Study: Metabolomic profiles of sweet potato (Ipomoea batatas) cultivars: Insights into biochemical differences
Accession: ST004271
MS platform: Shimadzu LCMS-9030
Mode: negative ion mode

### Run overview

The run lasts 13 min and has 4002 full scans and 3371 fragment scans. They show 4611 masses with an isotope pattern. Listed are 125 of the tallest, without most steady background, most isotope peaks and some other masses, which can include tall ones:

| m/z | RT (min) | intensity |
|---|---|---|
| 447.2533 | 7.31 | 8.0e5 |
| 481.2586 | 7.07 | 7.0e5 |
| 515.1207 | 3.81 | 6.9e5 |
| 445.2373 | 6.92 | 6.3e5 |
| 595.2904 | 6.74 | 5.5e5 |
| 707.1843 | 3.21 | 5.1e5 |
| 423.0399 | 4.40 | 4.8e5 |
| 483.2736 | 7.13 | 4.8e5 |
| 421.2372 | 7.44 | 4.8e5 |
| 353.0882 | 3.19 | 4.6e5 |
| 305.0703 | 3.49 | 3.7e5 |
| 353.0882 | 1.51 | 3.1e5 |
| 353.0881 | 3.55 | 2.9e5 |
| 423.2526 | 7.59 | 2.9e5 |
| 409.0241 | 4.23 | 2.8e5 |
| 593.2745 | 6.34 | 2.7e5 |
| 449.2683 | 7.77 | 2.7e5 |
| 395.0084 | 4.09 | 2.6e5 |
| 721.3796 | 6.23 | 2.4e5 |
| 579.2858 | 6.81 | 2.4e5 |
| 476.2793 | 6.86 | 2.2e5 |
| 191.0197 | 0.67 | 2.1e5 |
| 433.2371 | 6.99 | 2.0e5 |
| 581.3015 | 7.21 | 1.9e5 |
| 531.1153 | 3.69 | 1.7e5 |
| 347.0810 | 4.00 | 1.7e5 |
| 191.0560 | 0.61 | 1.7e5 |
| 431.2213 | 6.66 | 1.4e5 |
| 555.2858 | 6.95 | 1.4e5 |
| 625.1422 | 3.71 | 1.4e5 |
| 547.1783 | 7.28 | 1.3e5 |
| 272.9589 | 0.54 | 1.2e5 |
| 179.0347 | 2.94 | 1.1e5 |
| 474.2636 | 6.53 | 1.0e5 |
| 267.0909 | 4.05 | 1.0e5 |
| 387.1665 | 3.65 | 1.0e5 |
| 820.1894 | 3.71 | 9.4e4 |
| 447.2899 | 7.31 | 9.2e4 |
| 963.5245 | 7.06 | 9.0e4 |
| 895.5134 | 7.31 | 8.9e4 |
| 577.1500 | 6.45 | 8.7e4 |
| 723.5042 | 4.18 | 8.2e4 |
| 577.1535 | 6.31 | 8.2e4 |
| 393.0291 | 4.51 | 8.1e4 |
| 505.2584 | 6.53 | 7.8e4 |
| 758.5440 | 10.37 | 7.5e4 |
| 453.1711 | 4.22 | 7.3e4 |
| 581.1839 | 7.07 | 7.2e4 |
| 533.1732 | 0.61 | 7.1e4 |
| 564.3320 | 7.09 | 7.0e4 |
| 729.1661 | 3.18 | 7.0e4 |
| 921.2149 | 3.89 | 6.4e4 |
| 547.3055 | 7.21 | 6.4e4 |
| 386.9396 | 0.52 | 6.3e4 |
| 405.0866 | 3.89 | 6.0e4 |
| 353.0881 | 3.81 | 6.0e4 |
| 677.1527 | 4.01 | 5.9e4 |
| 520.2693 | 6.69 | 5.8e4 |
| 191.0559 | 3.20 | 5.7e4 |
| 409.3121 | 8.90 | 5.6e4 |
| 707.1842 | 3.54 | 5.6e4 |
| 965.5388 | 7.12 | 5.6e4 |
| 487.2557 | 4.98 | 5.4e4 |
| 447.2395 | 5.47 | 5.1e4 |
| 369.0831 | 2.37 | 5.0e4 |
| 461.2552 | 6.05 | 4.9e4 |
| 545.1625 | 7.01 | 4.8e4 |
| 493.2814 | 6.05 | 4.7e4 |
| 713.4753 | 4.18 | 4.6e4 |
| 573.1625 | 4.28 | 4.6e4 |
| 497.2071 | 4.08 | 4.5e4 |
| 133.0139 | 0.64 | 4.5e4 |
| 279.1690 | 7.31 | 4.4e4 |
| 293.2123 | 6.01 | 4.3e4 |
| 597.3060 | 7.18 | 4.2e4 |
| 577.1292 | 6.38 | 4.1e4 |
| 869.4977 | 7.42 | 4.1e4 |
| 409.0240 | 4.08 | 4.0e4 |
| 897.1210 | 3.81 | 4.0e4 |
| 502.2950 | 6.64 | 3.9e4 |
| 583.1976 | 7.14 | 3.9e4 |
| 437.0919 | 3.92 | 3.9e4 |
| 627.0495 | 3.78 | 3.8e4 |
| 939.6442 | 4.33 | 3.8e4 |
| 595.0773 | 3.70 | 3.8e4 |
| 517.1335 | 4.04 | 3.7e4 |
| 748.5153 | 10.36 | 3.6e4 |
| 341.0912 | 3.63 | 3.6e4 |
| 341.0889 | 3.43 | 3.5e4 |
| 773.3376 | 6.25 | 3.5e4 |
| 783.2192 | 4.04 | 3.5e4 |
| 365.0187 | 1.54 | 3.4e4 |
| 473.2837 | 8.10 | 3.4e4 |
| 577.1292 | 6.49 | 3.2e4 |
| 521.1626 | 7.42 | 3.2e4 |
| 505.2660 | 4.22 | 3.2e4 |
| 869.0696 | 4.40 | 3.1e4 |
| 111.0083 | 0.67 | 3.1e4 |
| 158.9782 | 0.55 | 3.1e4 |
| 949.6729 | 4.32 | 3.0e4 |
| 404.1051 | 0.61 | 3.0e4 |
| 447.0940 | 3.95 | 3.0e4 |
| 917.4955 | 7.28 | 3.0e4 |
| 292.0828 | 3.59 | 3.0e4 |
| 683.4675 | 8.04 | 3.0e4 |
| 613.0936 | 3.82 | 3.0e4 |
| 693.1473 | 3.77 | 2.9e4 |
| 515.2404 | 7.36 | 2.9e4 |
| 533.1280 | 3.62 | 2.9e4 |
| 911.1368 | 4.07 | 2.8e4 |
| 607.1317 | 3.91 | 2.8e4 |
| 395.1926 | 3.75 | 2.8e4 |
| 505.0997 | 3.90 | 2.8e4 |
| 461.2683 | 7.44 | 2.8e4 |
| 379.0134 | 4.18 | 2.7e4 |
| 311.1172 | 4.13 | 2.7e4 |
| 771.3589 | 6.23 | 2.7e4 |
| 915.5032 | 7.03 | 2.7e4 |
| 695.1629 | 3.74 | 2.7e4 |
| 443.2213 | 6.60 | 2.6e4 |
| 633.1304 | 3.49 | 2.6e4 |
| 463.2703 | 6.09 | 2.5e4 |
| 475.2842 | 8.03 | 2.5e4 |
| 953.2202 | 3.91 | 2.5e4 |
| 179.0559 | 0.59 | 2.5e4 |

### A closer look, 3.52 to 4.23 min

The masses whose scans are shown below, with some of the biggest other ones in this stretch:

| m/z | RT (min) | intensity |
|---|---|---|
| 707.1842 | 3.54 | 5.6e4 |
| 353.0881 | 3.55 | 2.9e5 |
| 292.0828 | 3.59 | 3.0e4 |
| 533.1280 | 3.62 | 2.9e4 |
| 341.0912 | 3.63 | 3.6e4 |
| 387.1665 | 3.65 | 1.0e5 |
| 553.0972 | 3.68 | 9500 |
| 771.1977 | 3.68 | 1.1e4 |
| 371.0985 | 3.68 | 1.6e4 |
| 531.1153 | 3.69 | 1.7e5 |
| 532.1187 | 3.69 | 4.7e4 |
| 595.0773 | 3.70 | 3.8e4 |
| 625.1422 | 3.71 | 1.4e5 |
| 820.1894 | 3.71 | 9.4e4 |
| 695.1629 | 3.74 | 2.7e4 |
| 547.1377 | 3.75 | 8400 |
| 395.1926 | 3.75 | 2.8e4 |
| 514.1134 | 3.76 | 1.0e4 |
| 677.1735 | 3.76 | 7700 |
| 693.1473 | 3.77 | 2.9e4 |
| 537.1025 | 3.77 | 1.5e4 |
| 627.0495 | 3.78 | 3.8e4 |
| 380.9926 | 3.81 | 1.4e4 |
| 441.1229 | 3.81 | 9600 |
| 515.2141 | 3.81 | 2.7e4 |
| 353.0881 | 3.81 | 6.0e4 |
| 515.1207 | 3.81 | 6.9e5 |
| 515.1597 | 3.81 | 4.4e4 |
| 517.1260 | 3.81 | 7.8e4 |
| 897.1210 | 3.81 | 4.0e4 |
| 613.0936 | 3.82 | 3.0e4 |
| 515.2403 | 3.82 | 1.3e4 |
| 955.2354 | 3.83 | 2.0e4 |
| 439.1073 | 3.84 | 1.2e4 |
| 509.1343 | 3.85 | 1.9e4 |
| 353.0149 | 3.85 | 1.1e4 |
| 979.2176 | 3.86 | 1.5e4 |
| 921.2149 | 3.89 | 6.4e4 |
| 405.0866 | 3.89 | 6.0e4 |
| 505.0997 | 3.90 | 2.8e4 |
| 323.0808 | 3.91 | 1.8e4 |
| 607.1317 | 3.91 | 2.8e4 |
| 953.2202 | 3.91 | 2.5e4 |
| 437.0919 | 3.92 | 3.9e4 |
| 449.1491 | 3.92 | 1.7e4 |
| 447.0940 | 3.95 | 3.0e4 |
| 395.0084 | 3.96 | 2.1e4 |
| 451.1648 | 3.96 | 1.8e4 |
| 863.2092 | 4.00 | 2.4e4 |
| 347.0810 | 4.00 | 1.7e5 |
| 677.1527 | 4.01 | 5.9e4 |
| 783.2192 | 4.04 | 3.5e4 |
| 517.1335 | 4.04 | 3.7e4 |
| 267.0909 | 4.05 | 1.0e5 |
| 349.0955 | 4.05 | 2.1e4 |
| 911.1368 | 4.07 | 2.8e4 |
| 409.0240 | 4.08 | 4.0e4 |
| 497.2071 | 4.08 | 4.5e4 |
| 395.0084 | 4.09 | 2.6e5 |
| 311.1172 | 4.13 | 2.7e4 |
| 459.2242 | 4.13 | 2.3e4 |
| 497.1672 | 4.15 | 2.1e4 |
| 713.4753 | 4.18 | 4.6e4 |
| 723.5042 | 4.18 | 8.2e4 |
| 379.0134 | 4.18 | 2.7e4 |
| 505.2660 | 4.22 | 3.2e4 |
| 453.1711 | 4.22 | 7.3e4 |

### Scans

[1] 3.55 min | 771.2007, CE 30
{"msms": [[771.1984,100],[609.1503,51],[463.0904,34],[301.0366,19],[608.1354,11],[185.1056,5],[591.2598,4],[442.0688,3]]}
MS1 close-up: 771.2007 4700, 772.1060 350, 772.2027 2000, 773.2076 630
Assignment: The ion is C33H39O21-.

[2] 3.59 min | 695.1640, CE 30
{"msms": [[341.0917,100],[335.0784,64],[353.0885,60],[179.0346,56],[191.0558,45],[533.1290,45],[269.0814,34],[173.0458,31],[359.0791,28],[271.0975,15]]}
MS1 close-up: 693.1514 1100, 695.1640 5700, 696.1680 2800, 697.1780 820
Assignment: C34H31O16-; most likely C34H32O16 as [M-H]-. No structure assigned. Likely class: Organooxygen compounds.
Assigned peaks: 173.0458 = C7H9O5-; 179.0346 = C9H7O4-; 191.0558 = C7H11O6-; 269.0814 = C16H13O4-; 271.0975 = C16H15O4-; 335.0784 = C16H15O8-; 353.0885 = C16H17O9-; 533.1290 = C25H25O13-
Structure candidates for C34H32O16 [M-H]-, most likely first: 0.07 O=C(C=Cc1ccc(O)c(O)c1)OC1CC(O)(C(=O)O)CC(O)C1OC(=O)C1C(c2ccc(O)c(O)c2)C(C(=O)O)C1c1ccc(O)c(O)c1 (in silico); 0.05 O=C(C=Cc1ccc(O)c(O)c1)OC1C(O)CC(O)(C(=O)O)CC1OC(=O)C1C(c2ccc(O)c(O)c2)C(C(=O)O)C1c1ccc(O)c(O)c1 (in silico); 0.88 other

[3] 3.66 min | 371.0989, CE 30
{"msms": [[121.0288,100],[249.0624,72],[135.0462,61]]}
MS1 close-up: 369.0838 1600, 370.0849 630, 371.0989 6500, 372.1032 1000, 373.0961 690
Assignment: The ion is C16H19O10-.
Assigned peaks: 121.0288 = C7H5O2-; 249.0624 = C9H13O8-

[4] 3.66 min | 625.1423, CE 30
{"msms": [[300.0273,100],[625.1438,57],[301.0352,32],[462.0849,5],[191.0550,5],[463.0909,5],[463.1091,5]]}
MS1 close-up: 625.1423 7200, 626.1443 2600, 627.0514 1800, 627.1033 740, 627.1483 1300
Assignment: Likely Quercetin 3-O-sophoroside, O=c1c(OC2OC(CO)C(O)C(O)C2OC2OC(CO)C(O)C(O)C2O)c(-c2ccc(O)c(O)c2)oc2cc(O)cc(O)c12 or a close isomer (C27H30O17, [M-H]-). Likely class: Flavonoids.
Assigned peaks: 191.0550 = C7H11O6-; 300.0273 = C15H8O7-•; 301.0352 = C15H9O7-; 463.1091 = C18H23O14-; 625.1438 = C27H29O17- (precursor)
Structure candidates for C27H30O17 [M-H]-, most likely first: 0.11 Quercetin 3-O-sophoroside, O=c1c(OC2OC(CO)C(O)C(O)C2OC2OC(CO)C(O)C(O)C2O)c(-c2ccc(O)c(O)c2)oc2cc(O)cc(O)c12; 0.89 other

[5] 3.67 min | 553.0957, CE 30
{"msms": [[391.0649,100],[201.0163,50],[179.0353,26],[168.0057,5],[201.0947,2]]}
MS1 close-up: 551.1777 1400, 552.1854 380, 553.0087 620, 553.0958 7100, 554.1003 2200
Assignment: C25H22NaO13-; most likely C25H24O13 as [M+Na-2H]-. No structure assigned. This ion alone may not settle the call.
Assigned peaks: 179.0353 = C9H7O4-; 201.0163 = C9H6NaO4-

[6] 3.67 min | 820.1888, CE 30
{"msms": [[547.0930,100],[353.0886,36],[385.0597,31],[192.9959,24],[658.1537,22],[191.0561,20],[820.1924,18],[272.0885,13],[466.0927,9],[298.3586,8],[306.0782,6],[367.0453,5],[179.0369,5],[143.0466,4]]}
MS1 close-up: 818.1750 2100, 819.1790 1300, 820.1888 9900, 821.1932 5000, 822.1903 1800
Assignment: Ion formula probably C35H38N3O18S-.
Assigned peaks: 143.0466 = C5H7N2O3-; 191.0561 = C7H11O6-; 192.9959 = C9H5O3S-; 272.0885 = C10H14N3O6-; 820.1924 = C35H38N3O18S- (precursor)

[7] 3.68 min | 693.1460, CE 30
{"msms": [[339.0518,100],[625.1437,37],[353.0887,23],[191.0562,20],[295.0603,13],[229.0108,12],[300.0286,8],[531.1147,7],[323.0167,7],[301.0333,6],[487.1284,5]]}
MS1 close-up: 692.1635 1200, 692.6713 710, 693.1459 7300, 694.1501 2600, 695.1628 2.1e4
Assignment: The ion is C34H29O16-. This scan alone may not settle the call.
Assigned peaks: 191.0562 = C7H11O6-; 295.0603 = C17H11O5-; 339.0518 = C18H11O7-; 353.0887 = C16H17O9-; 531.1147 = C25H23O13-

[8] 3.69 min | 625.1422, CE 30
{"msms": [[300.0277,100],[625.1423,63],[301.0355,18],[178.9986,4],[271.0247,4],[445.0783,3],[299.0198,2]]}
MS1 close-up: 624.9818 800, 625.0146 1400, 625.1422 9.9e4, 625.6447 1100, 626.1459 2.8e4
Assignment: [M-H]- of Quercetin 3-O-sophoroside (C27H30O17); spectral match. c1cc(-c2oc3cc(O)cc(O)c3c(=O)c2OC2OC(CO)C(O)C(O)C2OC2OC(CO)C(O)C(O)C2O)cc(O)c1O The spectrum does not separate it from Quercetin 3-gentiobioside (O=c1c(OC2OC(COC3OC(CO)C(O)C(O)C3O)C(O)C(O)C2O)c(-c2ccc(O)c(O)c2)oc2cc(O)cc(O)c12).
Assigned peaks: 300.0277 = C15H8O7-•; 301.0355 = C15H9O7-; 625.1423 = C27H29O17- (precursor)

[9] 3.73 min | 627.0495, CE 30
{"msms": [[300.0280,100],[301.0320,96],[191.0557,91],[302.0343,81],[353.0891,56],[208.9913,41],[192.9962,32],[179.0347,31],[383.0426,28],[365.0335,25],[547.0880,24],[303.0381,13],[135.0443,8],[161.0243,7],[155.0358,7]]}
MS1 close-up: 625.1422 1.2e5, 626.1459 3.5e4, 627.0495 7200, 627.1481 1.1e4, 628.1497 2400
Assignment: C25H23O15S2-; most likely C25H24O15S2 as [M-H]-. No structure assigned. This scan alone may not settle the call. The spectrum may be mixed.
Assigned peaks: 135.0443 = C8H7O2-; 161.0243 = C9H5O3-; 179.0347 = C9H7O4-; 191.0557 = C7H11O6-; 192.9962 = C9H5O3S-; 208.9913 = C9H5O4S-; 365.0335 = C16H13O8S-; 547.0880 = C25H23O12S- (SO3 lost)

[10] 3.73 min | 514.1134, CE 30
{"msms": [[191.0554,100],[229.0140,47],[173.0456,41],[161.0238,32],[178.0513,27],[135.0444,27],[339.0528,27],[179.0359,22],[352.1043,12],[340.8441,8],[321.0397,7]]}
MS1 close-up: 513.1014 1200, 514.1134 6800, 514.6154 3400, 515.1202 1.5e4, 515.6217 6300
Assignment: Reads as multiply charged ion. This ion alone may not settle the call.

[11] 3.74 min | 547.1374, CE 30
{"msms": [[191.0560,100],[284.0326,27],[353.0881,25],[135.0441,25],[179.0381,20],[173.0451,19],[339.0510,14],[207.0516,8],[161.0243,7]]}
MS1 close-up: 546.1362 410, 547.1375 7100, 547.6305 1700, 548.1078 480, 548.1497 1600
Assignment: Ion formula probably C26H25O13-. What was isolated is the M+2 isotope of that ion.

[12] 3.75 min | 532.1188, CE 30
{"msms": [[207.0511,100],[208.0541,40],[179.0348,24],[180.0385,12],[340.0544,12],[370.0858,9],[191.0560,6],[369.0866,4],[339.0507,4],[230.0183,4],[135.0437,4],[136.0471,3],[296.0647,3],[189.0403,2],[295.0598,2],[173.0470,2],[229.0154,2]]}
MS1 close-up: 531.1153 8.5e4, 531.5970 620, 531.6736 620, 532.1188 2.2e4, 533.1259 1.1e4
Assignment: C25H23O13-; most likely C25H24O13 as [M-H]-. No structure assigned. What was isolated is the M+1 isotope of that ion.

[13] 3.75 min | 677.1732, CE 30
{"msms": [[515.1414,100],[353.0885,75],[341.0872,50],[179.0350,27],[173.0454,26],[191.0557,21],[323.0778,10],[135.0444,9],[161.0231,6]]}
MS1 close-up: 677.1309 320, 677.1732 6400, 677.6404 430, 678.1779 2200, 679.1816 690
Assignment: C31H33O17-; most likely C31H34O17 as [M-H]-. No structure assigned. Likely class: Organooxygen compounds.
Assigned peaks: 135.0444 = C8H7O2-; 173.0454 = C7H9O5-; 179.0350 = C9H7O4-; 191.0557 = C7H11O6-; 323.0778 = C15H15O8-; 341.0872 = C15H17O9-; 353.0885 = C16H17O9-; 515.1414 = C22H27O14-
Structure candidates for C31H34O17 [M-H]-, most likely first: 0.16 O=C(C=Cc1ccc(O)c(O)c1)OC1CC(O)(C(=O)O)CC(O)C1OC(=O)C=Cc1ccc(OC2OC(CO)C(O)C(O)C2O)c(O)c1; 0.04 O=C(C=Cc1ccc(OC2OC(CO)C(O)C(O)C2O)c(O)c1)OC1CC(OC(=O)C=Cc2ccc(O)c(O)c2)(C(=O)O)CC(O)C1O; 0.80 other

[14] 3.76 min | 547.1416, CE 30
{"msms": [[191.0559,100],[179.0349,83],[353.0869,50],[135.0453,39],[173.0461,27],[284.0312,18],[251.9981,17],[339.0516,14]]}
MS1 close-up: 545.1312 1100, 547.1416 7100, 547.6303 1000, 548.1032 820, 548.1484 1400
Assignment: Formula candidates: C21H27N2O15-, score 0.41. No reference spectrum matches.

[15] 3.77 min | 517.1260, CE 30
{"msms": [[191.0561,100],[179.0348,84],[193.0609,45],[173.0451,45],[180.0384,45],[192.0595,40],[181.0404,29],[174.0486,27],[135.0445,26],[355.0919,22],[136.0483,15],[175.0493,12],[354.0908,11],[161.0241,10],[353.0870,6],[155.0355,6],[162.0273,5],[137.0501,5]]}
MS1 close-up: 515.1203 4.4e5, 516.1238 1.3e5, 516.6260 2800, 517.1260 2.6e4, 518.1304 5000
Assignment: [M-H]- of C25H24O12; best candidate, uncertain: 3,4-di-O-caffeoylquinic acid, O=C(C=Cc1ccc(O)c(O)c1)OC1CC(O)(C(=O)O)CC(O)C1OC(=O)C=Cc1ccc(O)c(O)c1. What was isolated is the M+2 isotope of that ion.

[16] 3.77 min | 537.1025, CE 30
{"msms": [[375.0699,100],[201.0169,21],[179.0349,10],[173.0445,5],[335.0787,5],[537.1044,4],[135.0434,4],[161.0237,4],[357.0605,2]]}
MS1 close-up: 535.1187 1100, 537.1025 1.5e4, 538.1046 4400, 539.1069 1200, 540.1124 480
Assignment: Isochlorogenic acid A, O=C(C=Cc1ccc(O)c(O)c1)OC1CC(O)(C(=O)O)CC(OC(=O)C=Cc2ccc(O)c(O)c2)C1O or a close isomer (C25H24O12, [M+Na-2H]-). This ion alone may not settle the call.
Assigned peaks: 173.0445 = C7H9O5-; 179.0349 = C9H7O4-; 201.0169 = C9H6NaO4-; 335.0787 = C16H15O8-; 537.1044 = C25H22NaO12- (precursor)

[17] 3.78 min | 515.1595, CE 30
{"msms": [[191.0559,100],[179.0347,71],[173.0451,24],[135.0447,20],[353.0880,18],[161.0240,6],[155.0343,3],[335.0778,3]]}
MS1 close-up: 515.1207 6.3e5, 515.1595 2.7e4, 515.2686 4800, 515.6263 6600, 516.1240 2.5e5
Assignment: C26H27O11-; most likely C26H28O11 as [M-H]-. No structure assigned. The spectrum may be mixed.
Assigned peaks: 135.0447 = C8H7O2-; 161.0240 = C9H5O3-; 173.0451 = C7H9O5-; 179.0347 = C9H7O4-; 191.0559 = C7H11O6-; 353.0880 = C16H17O9-

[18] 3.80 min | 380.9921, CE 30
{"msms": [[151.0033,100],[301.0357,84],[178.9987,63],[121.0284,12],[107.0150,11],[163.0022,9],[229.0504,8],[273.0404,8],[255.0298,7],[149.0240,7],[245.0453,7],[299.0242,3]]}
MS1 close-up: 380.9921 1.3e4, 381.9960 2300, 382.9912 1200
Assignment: Tentatively quercetin 3'-sulfate, O=c1c(O)c(-c2ccc(O)c(OS(=O)(=O)O)c2)oc2cc(O)cc(O)c12 or a related isomer (C15H10O10S, [M-H]-). Likely class: Flavonoids.
Assigned peaks: 121.0284 = C7H5O2-; 149.0240 = C8H5O3-; 229.0504 = C13H9O4-; 245.0453 = C13H9O5-; 273.0404 = C14H9O6-; 301.0357 = C15H9O7- (SO3 lost)

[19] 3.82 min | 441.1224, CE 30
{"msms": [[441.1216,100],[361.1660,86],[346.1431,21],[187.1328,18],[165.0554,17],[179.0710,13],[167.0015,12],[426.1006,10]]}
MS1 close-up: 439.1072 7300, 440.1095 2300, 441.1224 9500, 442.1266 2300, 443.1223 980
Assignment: Losses from the precursor: SO3 to 361.1660. Formula candidates: C20H25O9S-, score 0.84. The first would be C20H26O9S as [M-H]-. If C20H25O9S-: fragment formulas: 361.1660 C20H25O6-, 187.1328 C10H19O3-, 179.0710 C10H11O3-, 167.0015 C4H7O5S-, 165.0554 C9H9O3-. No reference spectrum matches.

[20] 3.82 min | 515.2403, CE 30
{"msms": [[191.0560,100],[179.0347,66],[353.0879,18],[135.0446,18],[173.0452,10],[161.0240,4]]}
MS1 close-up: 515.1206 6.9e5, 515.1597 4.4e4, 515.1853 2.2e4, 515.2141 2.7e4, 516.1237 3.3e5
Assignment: Formula candidates: C25H40O9P-, score 0.30. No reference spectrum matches. The spectrum may be mixed.

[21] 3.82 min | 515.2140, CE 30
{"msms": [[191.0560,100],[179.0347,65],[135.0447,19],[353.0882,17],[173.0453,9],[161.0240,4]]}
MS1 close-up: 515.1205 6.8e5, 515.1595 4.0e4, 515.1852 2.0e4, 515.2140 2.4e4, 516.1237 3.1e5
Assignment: Formula candidates: C24H35O12-, score 0.92. The first would be C24H36O12 as [M-H]-. If C24H35O12-: assigned product ions: 353.0882 C16H17O9-, 191.0560 C7H11O6-, 179.0347 C9H7O4-, 173.0453 C7H9O5-, 161.0240 C9H5O3-, 135.0447 C8H7O2-. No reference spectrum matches. The spectrum may be mixed.

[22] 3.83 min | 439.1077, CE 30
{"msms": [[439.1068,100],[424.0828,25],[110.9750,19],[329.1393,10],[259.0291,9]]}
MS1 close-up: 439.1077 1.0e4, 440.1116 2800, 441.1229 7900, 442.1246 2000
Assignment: Ion formula probably C20H23O9S-.
Assigned peaks: 110.9750 = CH3O4S-; 259.0291 = C10H11O6S-; 329.1393 = C19H21O5-; 424.0828 = C19H20O9S-•; 439.1068 = C20H23O9S- (precursor)
Structure candidates for C20H24O9S [M-H]-, most likely first: 0.16 COc1cc(C2Oc3c(OC)cc(CCCOS(=O)(=O)O)cc3C2CO)ccc1O; 0.84 other

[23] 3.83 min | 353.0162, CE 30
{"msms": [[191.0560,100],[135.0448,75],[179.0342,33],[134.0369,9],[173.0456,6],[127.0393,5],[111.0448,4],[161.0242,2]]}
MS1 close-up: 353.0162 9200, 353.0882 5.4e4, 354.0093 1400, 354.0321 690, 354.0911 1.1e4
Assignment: Formula candidates: C15H13O6S2-, score 0.41. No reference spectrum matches. The spectrum may be mixed.

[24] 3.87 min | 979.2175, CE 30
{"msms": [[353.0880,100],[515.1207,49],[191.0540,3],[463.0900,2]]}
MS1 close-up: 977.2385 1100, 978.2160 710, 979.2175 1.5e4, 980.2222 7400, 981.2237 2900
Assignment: Ion formula probably C46H43O24-.
Assigned peaks: 353.0880 = C16H17O9-; 515.1207 = C25H23O12-

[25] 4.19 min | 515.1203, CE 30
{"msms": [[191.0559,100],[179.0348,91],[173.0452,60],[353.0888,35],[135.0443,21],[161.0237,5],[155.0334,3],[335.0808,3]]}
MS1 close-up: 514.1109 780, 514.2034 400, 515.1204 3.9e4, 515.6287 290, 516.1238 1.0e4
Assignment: [M-H]- of C25H24O12, probably 3,4-di-O-caffeoylquinic acid, O=C(C=Cc1ccc(O)c(O)c1)OC1CC(O)(C(=O)O)CC(O)C1OC(=O)C=Cc1ccc(O)c(O)c1.
Assigned peaks: 135.0443 = C8H7O2- (*C=Cc1ccc(O)c(O)c1); 161.0237 = C9H5O3- (*C(=O)C=Cc1ccc(O)c(O)c1); 173.0452 = C7H9O5-; 179.0348 = C9H7O4- caffeate; 191.0559 = C7H11O6- quinate; 353.0888 = C16H17O9-
Structure candidates for C25H24O12 [M-H]-, most likely first: 0.70 3,4-di-O-caffeoylquinic acid, O=C(C=Cc1ccc(O)c(O)c1)OC1CC(O)(C(=O)O)CC(O)C1OC(=O)C=Cc1ccc(O)c(O)c1; 0.05 Isochlorogenic acid A, O=C(C=Cc1ccc(O)c(O)c1)OC1CC(O)(C(=O)O)CC(OC(=O)C=Cc2ccc(O)c(O)c2)C1O; 0.25 other

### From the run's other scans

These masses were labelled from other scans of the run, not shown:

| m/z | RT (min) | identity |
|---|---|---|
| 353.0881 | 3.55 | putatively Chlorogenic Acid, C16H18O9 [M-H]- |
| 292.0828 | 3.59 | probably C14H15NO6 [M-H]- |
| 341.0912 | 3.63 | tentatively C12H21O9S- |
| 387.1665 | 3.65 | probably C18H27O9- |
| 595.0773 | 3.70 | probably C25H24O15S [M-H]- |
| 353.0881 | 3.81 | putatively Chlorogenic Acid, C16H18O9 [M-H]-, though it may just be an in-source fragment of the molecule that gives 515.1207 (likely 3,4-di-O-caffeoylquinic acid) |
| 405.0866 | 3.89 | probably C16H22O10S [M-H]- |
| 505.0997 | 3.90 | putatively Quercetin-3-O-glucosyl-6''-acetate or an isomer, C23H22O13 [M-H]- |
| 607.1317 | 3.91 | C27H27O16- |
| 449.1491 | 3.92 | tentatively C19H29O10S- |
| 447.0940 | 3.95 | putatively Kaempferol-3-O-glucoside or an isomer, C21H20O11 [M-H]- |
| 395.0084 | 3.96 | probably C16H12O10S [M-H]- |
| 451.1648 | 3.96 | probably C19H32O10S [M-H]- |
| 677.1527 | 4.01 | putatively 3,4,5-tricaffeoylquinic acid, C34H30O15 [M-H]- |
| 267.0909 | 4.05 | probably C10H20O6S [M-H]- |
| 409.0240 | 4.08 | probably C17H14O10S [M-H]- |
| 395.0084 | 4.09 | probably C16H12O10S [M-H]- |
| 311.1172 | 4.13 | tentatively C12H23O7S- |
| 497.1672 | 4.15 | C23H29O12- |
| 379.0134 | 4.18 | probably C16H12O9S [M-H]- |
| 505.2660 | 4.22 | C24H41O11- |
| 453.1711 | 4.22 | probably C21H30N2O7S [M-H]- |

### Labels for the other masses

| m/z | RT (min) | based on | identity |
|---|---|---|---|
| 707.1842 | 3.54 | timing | probably [2M-H]- of the molecule that gives 353.0881 (putatively Chlorogenic Acid) |
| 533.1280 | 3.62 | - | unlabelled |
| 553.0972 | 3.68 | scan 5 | probably C25H24O13 [M+Na-2H]- |
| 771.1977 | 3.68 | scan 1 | probably C33H39O21- |
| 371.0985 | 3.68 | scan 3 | C16H19O10- |
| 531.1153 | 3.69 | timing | probably [M-H]- of the molecule that gives 553.0972 (C25H24O13) |
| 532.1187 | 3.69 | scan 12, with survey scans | probably an isotope peak of 531.1153 |
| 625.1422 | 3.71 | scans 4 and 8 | likely Quercetin 3-O-sophoroside or an isomer, C27H30O17 [M-H]- |
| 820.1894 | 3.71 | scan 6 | tentatively C35H38N3O18S- |
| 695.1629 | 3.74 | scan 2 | probably C34H32O16 [M-H]- |
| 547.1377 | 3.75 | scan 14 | unlabelled |
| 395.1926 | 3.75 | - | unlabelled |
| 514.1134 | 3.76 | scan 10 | probably a multiply charged ion |
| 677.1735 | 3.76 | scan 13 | probably C31H34O17 [M-H]- |
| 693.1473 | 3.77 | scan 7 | probably C34H29O16- |
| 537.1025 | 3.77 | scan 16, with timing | likely Isochlorogenic acid A or an isomer, C25H24O12 [M+Na-2H]-, though it may just be [M+Na-2H]- of the molecule that gives 515.1207 (likely 3,4-di-O-caffeoylquinic acid) |
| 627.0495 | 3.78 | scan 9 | probably C25H24O15S2 [M-H]- (the spectrum may be mixed) |
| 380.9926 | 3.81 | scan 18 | tentatively quercetin 3'-sulfate or an isomer, C15H10O10S [M-H]- |
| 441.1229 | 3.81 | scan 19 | unlabelled |
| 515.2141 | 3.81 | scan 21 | unlabelled |
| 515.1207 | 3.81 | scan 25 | likely 3,4-di-O-caffeoylquinic acid, C25H24O12 [M-H]- |
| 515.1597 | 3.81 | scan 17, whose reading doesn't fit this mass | unlabelled |
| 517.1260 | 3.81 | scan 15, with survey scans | probably an isotope peak of 515.1207 |
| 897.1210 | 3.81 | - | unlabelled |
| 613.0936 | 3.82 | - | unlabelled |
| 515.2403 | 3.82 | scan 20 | unlabelled |
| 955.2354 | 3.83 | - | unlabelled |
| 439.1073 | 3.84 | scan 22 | tentatively C20H23O9S- |
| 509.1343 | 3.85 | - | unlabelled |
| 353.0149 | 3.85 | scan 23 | unlabelled |
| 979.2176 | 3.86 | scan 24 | tentatively C46H43O24- |
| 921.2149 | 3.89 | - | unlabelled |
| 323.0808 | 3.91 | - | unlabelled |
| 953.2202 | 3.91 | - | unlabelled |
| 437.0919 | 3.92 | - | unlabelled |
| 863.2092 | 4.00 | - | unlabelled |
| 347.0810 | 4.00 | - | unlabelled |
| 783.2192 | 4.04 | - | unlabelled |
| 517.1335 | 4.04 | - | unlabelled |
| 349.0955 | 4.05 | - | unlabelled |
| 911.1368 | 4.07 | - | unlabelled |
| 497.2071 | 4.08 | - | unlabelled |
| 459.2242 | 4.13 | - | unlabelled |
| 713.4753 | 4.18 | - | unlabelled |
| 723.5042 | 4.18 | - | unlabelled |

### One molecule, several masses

- At 3.55 min, 2 masses probably come from one molecule, putatively Chlorogenic Acid (C16H18O9): 353.0881 [M-H]- and 707.1842 [2M-H]-.
- At 3.68 min, 2 masses probably come from one molecule, C25H24O13: 553.0972 [M+Na-2H]- and 531.1153 [M-H]-.